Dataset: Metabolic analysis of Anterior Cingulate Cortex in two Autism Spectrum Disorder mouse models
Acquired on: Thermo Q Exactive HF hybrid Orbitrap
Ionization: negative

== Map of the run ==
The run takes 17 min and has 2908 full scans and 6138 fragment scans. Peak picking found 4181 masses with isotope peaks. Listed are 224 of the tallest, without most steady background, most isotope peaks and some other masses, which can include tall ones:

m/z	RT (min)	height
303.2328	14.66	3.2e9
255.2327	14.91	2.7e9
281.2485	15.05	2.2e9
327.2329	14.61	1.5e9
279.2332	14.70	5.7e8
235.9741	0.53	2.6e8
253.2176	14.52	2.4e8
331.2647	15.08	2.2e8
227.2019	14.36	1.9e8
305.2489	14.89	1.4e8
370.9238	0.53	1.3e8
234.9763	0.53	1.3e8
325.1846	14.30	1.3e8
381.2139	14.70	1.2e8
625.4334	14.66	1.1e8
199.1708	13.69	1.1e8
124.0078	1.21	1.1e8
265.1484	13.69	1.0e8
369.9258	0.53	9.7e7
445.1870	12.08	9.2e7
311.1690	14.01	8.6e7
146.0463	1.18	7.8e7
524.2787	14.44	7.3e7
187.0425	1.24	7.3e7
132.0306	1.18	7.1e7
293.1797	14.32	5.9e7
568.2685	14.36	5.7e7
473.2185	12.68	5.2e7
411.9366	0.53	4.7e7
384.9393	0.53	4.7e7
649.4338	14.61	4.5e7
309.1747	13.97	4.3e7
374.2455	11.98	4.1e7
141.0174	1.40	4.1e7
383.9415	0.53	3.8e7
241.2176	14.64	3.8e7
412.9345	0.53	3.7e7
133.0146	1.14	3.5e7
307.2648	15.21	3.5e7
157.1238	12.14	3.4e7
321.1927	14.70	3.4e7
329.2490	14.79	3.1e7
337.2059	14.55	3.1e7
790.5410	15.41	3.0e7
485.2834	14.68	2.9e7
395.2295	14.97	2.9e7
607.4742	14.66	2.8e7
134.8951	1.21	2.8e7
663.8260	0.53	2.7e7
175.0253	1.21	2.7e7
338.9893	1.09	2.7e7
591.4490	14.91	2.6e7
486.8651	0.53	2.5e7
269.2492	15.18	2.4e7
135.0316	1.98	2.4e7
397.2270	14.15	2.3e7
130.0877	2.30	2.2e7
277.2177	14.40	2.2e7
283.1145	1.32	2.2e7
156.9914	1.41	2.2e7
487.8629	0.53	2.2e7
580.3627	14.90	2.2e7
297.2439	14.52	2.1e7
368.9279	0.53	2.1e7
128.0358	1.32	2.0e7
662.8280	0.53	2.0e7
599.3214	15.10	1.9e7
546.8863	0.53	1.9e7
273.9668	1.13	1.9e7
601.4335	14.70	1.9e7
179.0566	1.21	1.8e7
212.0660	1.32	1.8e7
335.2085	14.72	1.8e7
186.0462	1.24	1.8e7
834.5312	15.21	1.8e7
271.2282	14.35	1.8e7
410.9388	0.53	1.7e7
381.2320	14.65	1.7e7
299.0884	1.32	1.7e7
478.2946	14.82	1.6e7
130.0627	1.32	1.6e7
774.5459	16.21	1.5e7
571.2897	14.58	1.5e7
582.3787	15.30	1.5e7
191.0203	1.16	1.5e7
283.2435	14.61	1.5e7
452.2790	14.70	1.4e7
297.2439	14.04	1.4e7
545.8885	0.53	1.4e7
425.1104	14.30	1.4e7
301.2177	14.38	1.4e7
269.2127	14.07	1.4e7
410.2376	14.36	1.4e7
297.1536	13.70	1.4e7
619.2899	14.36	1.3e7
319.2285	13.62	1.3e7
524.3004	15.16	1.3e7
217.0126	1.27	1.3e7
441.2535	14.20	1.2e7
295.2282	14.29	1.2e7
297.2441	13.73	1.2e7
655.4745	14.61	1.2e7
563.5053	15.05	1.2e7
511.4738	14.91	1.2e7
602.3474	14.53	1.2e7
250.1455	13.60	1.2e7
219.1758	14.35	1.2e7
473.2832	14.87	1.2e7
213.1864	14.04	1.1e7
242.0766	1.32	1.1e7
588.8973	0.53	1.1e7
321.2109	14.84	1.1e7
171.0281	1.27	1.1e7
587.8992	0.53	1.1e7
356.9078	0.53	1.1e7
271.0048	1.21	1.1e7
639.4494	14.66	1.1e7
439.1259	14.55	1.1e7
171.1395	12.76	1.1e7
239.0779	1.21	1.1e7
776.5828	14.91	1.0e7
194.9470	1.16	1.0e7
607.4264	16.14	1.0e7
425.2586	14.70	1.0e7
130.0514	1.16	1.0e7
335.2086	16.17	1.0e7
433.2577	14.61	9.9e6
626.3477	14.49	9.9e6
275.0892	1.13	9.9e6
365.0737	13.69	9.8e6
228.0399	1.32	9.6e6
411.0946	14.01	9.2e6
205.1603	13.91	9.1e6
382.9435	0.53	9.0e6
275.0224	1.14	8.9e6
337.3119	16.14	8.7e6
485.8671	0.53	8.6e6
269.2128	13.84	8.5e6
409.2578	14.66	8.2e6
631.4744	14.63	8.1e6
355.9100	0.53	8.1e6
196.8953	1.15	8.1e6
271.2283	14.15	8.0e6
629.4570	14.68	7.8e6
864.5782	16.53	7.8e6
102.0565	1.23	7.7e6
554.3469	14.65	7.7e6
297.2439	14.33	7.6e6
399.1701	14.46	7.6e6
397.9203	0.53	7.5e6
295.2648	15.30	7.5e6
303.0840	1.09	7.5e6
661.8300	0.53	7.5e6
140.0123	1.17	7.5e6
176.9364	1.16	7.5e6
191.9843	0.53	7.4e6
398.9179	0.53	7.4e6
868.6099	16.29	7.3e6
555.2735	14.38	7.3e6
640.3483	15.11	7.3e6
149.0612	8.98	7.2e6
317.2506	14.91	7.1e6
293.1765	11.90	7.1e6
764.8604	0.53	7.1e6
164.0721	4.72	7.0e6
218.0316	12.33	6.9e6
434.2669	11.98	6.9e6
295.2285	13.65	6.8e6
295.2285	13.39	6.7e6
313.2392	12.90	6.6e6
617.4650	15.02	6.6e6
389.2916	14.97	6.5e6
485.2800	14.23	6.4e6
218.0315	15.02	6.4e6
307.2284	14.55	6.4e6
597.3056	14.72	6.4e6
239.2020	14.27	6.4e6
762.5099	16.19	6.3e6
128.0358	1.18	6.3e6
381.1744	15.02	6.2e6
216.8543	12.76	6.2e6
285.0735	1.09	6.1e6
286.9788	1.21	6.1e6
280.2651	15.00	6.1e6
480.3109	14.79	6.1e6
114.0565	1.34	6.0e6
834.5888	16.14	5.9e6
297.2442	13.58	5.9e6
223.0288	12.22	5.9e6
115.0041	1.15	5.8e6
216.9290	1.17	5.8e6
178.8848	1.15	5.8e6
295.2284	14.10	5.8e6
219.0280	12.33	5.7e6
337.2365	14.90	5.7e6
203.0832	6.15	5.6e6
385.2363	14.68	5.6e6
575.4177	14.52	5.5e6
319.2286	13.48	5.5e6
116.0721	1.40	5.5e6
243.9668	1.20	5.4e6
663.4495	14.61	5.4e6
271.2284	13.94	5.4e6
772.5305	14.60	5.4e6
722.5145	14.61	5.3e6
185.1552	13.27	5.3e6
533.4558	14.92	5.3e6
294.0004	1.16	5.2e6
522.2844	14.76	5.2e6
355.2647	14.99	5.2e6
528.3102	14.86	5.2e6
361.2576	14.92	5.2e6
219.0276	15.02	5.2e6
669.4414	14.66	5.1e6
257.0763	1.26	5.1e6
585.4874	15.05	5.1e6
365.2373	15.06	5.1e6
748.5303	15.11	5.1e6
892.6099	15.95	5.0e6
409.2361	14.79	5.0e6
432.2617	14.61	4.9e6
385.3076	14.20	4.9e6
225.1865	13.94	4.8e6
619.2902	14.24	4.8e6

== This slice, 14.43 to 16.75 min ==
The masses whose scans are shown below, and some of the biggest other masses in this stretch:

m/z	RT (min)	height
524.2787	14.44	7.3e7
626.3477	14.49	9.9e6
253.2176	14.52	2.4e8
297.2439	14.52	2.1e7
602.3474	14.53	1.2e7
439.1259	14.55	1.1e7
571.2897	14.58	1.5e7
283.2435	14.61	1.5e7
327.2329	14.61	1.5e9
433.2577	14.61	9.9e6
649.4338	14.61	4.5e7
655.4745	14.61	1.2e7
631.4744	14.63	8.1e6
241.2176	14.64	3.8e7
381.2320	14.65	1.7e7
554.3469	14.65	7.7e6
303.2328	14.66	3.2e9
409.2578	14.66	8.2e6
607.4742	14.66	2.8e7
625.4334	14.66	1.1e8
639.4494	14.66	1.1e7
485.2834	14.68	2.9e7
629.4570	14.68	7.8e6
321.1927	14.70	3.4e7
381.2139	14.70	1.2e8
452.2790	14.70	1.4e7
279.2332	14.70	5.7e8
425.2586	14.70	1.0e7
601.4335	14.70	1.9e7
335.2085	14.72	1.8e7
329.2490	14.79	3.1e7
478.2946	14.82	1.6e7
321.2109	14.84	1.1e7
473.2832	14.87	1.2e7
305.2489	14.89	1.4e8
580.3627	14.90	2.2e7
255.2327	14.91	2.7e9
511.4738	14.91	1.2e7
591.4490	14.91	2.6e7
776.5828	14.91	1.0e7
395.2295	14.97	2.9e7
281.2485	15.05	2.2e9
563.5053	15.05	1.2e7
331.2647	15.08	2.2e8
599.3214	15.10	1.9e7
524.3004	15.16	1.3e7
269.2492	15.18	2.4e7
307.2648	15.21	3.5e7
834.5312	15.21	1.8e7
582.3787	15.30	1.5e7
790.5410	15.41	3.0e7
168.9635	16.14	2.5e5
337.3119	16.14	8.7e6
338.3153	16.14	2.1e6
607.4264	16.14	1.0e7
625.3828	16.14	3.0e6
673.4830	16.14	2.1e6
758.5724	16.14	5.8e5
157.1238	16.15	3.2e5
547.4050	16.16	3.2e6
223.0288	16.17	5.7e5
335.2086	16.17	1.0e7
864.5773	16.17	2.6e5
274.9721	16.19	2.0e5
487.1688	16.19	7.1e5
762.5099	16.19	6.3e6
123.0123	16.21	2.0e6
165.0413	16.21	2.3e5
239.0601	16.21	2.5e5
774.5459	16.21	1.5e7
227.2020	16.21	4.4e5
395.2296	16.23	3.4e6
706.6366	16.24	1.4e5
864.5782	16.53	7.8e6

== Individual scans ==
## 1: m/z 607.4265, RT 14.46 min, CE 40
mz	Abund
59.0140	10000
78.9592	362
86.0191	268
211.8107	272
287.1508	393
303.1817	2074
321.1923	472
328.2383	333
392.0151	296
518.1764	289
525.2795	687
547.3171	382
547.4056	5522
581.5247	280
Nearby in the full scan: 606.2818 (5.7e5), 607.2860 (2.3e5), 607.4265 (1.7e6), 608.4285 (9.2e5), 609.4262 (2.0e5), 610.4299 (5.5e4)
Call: Losses from the precursor: C2H4O2 to 547.4056. Ranked ion formulas (unconfirmed): C32H65O6P2- 0.44; C32H63O8S- 0.15.

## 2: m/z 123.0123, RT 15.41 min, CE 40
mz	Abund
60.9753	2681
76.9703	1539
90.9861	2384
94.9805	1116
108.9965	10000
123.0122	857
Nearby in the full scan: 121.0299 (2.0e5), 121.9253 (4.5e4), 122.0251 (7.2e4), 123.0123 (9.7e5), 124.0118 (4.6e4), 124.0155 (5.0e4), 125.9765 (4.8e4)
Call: Tentative composition C3H7O3S-. Confidence 0.63.
Annotated peaks: m/z 60.9753 CHOS- (loss of C2H6O2); m/z 76.9703 CHO2S- (loss of C2H6O); m/z 90.9861 C2H3O2S- (loss of CH4O); m/z 94.9805 CH3O3S- (loss of C2H4); m/z 108.9965 C2H5O3S- (loss of CH2); m/z 123.0122 C3H7O3S- (precursor)

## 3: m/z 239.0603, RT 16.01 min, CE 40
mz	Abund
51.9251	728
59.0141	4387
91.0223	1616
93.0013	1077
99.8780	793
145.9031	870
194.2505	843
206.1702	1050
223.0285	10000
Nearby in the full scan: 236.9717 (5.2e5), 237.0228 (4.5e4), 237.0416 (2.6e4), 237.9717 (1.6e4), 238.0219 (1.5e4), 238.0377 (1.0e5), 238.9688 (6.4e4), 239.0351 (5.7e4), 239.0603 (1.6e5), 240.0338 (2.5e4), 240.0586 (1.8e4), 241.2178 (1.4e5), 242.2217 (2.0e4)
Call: Tentative composition C8H15O6S-. Confidence 0.66.
Annotated peaks: m/z 59.0141 C2H3O2- (loss of C6H12O4S); m/z 91.0223 C3H7OS- (loss of C5H8O5); m/z 93.0013 C2H5O2S- (loss of C6H10O4); m/z 223.0285 C7H11O6S- (loss of CH4)

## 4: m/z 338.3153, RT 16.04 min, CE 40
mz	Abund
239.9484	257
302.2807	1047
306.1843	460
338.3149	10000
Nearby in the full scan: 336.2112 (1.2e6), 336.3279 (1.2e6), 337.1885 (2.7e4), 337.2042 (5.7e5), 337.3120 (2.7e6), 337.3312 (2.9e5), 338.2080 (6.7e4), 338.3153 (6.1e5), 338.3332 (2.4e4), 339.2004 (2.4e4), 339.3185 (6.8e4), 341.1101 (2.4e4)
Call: Tentative composition C22H41O2-. What was isolated is the M+1 isotope of that ion.

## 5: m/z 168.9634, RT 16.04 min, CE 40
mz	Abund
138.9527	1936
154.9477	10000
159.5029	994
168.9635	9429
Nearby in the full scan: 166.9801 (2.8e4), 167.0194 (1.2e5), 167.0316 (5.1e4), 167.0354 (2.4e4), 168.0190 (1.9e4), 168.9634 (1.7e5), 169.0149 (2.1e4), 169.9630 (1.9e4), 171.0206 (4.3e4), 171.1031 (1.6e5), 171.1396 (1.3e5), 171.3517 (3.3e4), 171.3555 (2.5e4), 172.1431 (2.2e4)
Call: Reads as inorganic or metal-containing ion. This scan alone may not settle the call. Confidence 0.78.

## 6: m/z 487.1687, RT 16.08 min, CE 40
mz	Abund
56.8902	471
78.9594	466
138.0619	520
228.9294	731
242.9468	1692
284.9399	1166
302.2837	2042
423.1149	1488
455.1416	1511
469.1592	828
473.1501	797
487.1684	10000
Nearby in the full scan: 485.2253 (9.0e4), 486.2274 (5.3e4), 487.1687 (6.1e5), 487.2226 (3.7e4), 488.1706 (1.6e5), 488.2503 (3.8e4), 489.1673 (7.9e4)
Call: Losses from the precursor: H2O to 469.1592, CH4O to 455.1416.

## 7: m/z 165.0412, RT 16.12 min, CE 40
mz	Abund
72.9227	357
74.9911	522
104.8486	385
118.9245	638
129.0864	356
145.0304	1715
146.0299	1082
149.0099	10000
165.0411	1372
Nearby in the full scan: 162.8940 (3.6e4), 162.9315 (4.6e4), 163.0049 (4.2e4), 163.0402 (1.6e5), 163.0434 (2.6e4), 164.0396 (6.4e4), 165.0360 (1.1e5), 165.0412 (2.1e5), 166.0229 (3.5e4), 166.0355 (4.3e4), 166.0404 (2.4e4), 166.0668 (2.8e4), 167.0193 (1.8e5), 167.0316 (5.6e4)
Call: Ranked ion formulas (unconfirmed): C6H13OS2- 0.32.

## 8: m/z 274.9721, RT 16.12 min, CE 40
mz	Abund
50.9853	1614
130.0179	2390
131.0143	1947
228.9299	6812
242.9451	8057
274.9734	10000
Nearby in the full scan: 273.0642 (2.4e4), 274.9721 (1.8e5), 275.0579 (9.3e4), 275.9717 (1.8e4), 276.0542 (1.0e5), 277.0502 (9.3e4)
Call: Reads as inorganic or metal-containing ion. Confidence 0.65.

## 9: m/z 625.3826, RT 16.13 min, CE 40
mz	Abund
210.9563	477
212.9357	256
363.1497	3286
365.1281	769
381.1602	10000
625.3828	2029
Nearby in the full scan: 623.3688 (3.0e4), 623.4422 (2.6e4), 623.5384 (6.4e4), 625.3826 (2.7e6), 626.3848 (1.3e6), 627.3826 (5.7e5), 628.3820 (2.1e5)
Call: Formula only (level 4): ion C31H61O8S2-; adduct uncertain.
Annotated peaks: m/z 210.9563 C4H3O8S-; m/z 363.1497 C16H27O7S-; m/z 365.1281 C15H25O8S-; m/z 381.1602 C16H29O8S-; m/z 625.3828 C31H61O8S2- (precursor)

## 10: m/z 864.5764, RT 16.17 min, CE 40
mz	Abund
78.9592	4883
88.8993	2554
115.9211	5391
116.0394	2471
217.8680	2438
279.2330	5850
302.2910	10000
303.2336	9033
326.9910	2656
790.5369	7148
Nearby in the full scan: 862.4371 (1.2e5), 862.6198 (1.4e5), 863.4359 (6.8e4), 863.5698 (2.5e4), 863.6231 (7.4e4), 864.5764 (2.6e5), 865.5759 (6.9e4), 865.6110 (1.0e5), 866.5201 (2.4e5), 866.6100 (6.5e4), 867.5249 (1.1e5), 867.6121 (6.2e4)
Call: Level 3: PC 18:2_20:4 | C46H80NO8P | [M+CH3COO]-.
Annotated peaks: m/z 78.9592 O3P-; m/z 279.2330 C18H31O2-; m/z 303.2336 C20H31O2-

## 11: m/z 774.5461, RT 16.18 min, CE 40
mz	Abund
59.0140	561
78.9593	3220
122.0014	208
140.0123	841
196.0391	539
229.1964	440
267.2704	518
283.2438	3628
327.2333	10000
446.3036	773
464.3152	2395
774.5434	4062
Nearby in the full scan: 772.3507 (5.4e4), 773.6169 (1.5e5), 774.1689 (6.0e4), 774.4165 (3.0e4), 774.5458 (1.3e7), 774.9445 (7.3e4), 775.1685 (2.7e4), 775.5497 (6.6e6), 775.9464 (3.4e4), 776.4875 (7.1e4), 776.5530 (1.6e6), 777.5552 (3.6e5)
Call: Tentatively the lipid PE O-40:7 (C45H78NO7P, [M-H]-). Confidence 0.58.
Annotated peaks: m/z 59.0140 C2H3O2-; m/z 78.9593 O3P-; m/z 140.0123 C2H7NO4P-; m/z 196.0391 C5H11NO5P-; m/z 229.1964 C17H25-; m/z 267.2704 C18H35O-; m/z 283.2438 C21H31-; m/z 327.2333 C22H31O2-; m/z 464.3152 C23H47NO6P-; m/z 774.5434 C45H77NO7P- (precursor)

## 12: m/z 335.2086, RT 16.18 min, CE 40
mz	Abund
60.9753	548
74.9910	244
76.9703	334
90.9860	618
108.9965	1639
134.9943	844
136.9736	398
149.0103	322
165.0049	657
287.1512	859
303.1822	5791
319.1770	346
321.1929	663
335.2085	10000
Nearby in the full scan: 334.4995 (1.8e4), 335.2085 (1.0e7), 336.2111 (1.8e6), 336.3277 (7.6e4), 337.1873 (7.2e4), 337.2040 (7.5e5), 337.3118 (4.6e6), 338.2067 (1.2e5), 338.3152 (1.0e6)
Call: Losses from the precursor: CH4O to 303.1822. Ranked ion formulas (unconfirmed): C16H31O7- 0.90. The first would be C16H32O7 as [M-H]-. Assuming C16H31O7-: peaks explained: 321.1929 C15H29O7-, 319.1770 C15H27O7-, 303.1822 C15H27O6-, 287.1512 C14H23O6-, 165.0049 C4H5O7-, 149.0103 C4H5O6-, 134.9943 C3H3O6-.

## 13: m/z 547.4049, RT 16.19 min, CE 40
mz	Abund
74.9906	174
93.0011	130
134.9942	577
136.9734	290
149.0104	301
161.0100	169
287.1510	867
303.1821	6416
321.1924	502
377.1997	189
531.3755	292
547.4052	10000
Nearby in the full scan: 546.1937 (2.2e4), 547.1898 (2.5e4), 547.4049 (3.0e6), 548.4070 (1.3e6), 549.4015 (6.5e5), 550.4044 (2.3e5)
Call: Ranked ion formulas (unconfirmed): C30H59O6S- 0.51. The first would be C30H60O6S as [M-H]-. Assuming C30H59O6S-: fragment formulas: 531.3755 C29H55O6S-, 303.1821 C15H27O6-, 287.1510 C14H23O6-, 149.0104 C4H5O6-, 134.9942 C3H3O6-.

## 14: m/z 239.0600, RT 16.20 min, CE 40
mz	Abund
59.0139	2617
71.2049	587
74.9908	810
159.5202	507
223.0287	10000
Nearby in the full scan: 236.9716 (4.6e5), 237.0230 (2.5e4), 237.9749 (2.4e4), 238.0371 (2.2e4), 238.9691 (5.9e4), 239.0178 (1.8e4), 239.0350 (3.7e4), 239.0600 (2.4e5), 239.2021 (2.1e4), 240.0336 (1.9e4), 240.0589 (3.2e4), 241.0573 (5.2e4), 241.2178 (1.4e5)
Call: Tentative composition C8H15O6S-. Confidence 0.66.
Annotated peaks: m/z 59.0139 C2H3O2- (loss of C6H12O4S); m/z 74.9908 C2H3OS- (loss of C6H12O5); m/z 223.0287 C7H11O6S- (loss of CH4)

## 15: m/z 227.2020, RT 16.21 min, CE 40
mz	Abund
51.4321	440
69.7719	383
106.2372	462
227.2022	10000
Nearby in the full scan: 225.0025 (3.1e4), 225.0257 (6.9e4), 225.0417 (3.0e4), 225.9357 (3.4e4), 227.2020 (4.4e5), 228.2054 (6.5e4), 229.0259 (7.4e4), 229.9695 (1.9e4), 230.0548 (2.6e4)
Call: Tentative composition C14H27O2-. This scan alone may not settle the call.

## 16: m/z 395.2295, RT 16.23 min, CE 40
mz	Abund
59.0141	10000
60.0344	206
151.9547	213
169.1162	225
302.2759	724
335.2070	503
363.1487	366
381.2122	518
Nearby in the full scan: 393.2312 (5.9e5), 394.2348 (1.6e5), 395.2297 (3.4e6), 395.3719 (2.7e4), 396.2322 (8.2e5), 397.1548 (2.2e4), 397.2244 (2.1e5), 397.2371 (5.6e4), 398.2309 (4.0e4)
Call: Ranked ion formulas (unconfirmed): C18H35O9- 0.69.

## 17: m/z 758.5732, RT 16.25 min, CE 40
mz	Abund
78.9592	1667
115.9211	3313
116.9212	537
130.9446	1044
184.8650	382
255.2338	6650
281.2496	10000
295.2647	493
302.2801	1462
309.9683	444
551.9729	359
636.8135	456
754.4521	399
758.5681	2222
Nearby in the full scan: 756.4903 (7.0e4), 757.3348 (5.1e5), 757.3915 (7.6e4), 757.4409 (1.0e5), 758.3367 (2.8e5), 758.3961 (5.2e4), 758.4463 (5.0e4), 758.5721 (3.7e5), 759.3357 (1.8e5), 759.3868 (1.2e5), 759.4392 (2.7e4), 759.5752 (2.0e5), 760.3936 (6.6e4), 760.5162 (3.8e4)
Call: C42H81NO8P-; most likely C42H82NO8P as [M-H]-. No structure assigned. Confidence 0.96. Class: Glycerophospholipids.
Annotated peaks: m/z 78.9592 O3P-; m/z 255.2338 C16H31O2-; m/z 281.2496 C18H33O2-; m/z 295.2647 C19H35O2-; m/z 758.5681 C42H81NO8P- (precursor)

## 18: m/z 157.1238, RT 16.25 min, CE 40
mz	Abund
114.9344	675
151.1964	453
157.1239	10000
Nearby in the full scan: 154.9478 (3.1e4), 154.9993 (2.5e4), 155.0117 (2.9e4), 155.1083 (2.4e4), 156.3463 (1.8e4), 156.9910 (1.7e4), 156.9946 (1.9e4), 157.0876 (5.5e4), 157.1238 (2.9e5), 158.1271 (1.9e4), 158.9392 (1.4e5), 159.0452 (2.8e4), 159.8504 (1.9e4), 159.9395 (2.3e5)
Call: Composition C9H17O2-; not identified further. This scan alone may not settle the call.

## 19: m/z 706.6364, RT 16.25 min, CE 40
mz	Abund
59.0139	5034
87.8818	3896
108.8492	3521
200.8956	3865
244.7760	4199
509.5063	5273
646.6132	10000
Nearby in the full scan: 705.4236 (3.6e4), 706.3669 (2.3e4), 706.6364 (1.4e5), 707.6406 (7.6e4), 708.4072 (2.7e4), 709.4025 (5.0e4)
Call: Tentative composition C44H84NO5-.

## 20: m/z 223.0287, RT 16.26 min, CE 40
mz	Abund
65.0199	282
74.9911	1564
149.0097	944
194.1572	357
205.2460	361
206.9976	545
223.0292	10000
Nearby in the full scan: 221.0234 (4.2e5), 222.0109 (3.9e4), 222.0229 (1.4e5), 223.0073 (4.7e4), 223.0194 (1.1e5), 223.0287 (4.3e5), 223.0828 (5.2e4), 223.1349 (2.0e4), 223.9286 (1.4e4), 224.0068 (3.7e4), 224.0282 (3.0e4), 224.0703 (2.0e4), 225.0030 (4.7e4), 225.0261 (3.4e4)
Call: Tentative composition C7H11O6S-. Possibly formed in the source. Confidence 0.55.
Annotated peaks: m/z 74.9911 C2H3OS- (loss of C5H8O5); m/z 149.0097 C4H5O6- (loss of C3H6S); m/z 206.9976 C6H7O6S- (loss of CH4); m/z 223.0292 C7H11O6S- (precursor)

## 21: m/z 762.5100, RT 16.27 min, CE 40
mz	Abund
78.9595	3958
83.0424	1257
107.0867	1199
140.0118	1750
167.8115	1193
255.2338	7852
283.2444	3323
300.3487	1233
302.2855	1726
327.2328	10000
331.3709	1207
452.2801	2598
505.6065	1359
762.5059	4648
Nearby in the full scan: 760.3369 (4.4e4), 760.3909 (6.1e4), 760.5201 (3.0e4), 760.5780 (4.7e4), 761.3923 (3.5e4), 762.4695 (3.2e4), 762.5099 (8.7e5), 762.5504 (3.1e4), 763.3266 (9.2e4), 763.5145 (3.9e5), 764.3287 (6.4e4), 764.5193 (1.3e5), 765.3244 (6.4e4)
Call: phosphatidylethanolamine; PE 16:0_22:6; C43H74NO8P; [M-H]-.
Annotated peaks: m/z 78.9595 O3P-; m/z 107.0867 C8H11-; m/z 140.0118 C2H7NO4P-; m/z 255.2338 C16H31O2-; m/z 283.2444 C21H31-; m/z 302.2855 C21H36N-; m/z 452.2801 C21H43NO7P-; m/z 762.5059 C43H73NO8P- (precursor)

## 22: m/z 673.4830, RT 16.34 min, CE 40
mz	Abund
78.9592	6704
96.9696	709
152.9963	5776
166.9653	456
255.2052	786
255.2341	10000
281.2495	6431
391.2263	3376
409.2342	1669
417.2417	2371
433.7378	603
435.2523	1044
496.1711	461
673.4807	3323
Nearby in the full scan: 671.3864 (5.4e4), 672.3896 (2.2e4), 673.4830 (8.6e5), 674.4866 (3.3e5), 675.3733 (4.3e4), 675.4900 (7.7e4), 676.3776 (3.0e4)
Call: Level 3: PA 16:0_18:1 | C37H71O8P | [M-H]-.
Annotated peaks: m/z 78.9592 O3P-; m/z 96.9696 H2O4P-; m/z 152.9963 C3H6O5P-; m/z 255.2341 C16H31O2-; m/z 281.2495 C18H33O2-; m/z 391.2263 C19H36O6P-; m/z 417.2417 C21H38O6P-; m/z 435.2523 C21H40O7P-; m/z 673.4807 C37H70O8P- (precursor)

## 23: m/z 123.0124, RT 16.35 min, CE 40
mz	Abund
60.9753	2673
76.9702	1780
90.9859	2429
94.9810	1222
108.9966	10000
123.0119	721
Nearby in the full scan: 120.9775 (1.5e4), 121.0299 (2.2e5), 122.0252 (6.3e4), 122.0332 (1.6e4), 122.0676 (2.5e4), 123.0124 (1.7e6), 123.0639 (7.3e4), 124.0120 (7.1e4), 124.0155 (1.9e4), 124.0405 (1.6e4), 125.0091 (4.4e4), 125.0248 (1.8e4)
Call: Tentative composition C3H7O3S-. Confidence 0.63.
Annotated peaks: m/z 60.9753 CHOS- (loss of C2H6O2); m/z 76.9702 CHO2S- (loss of C2H6O); m/z 90.9859 C2H3O2S- (loss of CH4O); m/z 94.9810 CH3O3S- (loss of C2H4); m/z 108.9966 C2H5O3S- (loss of CH2); m/z 123.0119 C3H7O3S- (precursor)

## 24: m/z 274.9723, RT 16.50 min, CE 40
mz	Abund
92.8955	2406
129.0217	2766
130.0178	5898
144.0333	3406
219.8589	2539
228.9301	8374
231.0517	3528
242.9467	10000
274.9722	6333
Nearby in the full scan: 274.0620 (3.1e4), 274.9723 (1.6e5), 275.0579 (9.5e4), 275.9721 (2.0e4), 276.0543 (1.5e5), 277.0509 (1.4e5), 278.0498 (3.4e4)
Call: Reads as inorganic or metal-containing ion. Confidence 0.80.

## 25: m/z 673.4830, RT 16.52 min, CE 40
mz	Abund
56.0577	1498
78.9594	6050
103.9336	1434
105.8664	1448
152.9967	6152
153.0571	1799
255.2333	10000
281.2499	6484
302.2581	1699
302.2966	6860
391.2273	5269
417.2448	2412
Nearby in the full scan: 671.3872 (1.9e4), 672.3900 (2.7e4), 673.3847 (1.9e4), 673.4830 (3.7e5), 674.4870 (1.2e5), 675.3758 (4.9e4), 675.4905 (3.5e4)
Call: Lipid: PA 16:0_18:1 (C37H71O8P, [M-H]-). Chain lengths come from the fragments; sn-positions and double-bond positions are open.
Annotated peaks: m/z 78.9594 O3P-; m/z 152.9967 C3H6O5P-; m/z 153.0571 C8H9O3-; m/z 255.2333 C16H31O2-; m/z 281.2499 C18H33O2-; m/z 391.2273 C19H36O6P-

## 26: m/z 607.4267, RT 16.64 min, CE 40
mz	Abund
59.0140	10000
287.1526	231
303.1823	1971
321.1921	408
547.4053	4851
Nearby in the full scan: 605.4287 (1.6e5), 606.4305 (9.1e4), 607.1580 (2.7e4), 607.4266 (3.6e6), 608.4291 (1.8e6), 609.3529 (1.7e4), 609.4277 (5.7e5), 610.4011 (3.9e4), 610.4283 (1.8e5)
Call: Losses from the precursor: C2H4O2 to 547.4053.

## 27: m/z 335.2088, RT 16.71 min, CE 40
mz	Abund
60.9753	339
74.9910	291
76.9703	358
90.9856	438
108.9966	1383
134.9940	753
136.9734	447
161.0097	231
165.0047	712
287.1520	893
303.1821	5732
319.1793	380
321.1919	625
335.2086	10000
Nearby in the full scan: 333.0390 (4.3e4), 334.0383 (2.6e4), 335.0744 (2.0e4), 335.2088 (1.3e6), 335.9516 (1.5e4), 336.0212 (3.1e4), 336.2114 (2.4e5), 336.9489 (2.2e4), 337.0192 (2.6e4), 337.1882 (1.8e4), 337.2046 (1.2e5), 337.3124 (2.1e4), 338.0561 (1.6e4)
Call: Losses from the precursor: CH4O to 303.1821. Ranked ion formulas (unconfirmed): C16H31O7- 0.76. The first would be C16H32O7 as [M-H]-. Assuming C16H31O7-: fragments: 321.1919 C15H29O7-, 303.1821 C15H27O6-, 165.0047 C4H5O7-, 161.0097 C5H5O6-, 134.9940 C3H3O6-.

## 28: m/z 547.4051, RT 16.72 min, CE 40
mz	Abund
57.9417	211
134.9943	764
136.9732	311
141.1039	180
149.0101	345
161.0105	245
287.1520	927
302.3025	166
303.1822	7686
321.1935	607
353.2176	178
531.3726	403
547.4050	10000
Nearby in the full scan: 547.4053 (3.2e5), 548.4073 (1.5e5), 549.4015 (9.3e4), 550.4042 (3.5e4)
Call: Ranked ion formulas (unconfirmed): C30H59O6S- 0.33.

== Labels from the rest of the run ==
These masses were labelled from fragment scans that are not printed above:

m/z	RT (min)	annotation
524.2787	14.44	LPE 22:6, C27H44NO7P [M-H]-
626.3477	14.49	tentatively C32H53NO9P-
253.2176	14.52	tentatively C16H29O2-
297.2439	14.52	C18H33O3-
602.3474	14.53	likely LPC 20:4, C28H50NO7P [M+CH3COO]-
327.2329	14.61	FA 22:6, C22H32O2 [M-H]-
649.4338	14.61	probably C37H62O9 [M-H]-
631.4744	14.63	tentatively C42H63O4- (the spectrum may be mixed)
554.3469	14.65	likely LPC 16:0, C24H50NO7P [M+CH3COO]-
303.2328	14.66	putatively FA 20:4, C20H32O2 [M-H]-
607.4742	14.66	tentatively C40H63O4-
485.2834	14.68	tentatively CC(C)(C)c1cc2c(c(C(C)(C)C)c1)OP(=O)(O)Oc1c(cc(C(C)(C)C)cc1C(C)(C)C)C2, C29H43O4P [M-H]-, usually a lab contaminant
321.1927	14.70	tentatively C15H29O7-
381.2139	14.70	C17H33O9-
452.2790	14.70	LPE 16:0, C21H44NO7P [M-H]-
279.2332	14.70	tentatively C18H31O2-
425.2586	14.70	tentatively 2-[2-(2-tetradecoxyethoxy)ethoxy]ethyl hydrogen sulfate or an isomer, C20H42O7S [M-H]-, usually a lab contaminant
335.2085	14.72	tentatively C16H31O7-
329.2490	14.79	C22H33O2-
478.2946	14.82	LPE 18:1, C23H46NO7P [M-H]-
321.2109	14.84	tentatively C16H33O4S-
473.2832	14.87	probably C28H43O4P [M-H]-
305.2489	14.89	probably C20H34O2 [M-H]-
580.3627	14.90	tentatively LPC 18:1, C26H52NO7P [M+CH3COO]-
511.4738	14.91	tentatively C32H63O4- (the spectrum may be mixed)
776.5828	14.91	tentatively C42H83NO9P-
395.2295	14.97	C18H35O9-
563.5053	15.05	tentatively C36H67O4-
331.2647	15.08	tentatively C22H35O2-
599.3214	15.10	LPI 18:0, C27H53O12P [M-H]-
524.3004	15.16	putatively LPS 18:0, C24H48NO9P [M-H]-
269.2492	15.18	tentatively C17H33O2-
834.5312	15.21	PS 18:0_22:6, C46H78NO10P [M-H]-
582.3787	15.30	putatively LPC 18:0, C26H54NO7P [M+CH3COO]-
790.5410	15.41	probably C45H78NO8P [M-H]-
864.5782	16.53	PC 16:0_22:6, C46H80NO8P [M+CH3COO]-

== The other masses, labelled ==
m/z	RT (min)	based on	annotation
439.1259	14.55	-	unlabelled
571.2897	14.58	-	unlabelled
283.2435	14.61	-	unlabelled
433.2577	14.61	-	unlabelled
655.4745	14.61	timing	probably [2M-H]- of the molecule that gives 327.2329 (FA 22:6)
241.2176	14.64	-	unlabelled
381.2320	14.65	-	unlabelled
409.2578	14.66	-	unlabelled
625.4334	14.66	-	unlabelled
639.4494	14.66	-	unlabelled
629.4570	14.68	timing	probably [2M+Na-2H]- of the molecule that gives 303.2328 (putatively FA 20:4)
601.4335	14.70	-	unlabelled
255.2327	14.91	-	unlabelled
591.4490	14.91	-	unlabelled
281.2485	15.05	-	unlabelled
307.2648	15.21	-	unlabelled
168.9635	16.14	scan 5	probably an inorganic or metal-containing ion
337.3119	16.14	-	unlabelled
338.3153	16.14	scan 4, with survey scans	probably an isotope peak of 337.3119
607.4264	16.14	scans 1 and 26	unlabelled
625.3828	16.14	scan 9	C31H61O8S2-
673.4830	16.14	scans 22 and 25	PA 16:0_18:1, C37H71O8P [M-H]-
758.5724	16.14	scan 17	probably C42H82NO8P [M-H]-
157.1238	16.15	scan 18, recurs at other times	probably C9H17O2- (perhaps background, or a peak's tail)
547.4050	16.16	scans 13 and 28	unlabelled
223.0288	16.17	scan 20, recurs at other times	tentatively C7H11O6S- (perhaps background, or a peak's tail)
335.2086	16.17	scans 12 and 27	unlabelled
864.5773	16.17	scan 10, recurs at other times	PC 18:2_20:4, C46H80NO8P [M+CH3COO]- (perhaps background, or a peak's tail)
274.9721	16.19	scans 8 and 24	probably an inorganic or metal-containing ion
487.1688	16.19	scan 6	unlabelled
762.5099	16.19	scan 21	PE 16:0_22:6, C43H74NO8P [M-H]-
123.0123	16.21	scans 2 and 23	tentatively C3H7O3S-
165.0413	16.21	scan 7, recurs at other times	unlabelled (perhaps background, or a peak's tail)
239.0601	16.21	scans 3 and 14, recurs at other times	tentatively C8H15O6S- (perhaps background, or a peak's tail)
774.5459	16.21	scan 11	tentatively PE O-40:7, C45H78NO7P [M-H]-
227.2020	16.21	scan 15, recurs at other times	tentatively C14H27O2- (perhaps background, or a peak's tail)
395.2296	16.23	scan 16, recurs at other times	unlabelled (perhaps background, or a peak's tail)
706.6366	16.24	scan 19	tentatively C44H84NO5-

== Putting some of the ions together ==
- At 14.61 min, 2 masses probably come from one molecule, FA 22:6 (C22H32O2): 327.2329 [M-H]- and 655.4745 [2M-H]-.
- At 14.66 min, 2 masses probably come from one molecule, putatively FA 20:4 (C20H32O2): 303.2328 [M-H]- and 629.4570 [2M+Na-2H]-.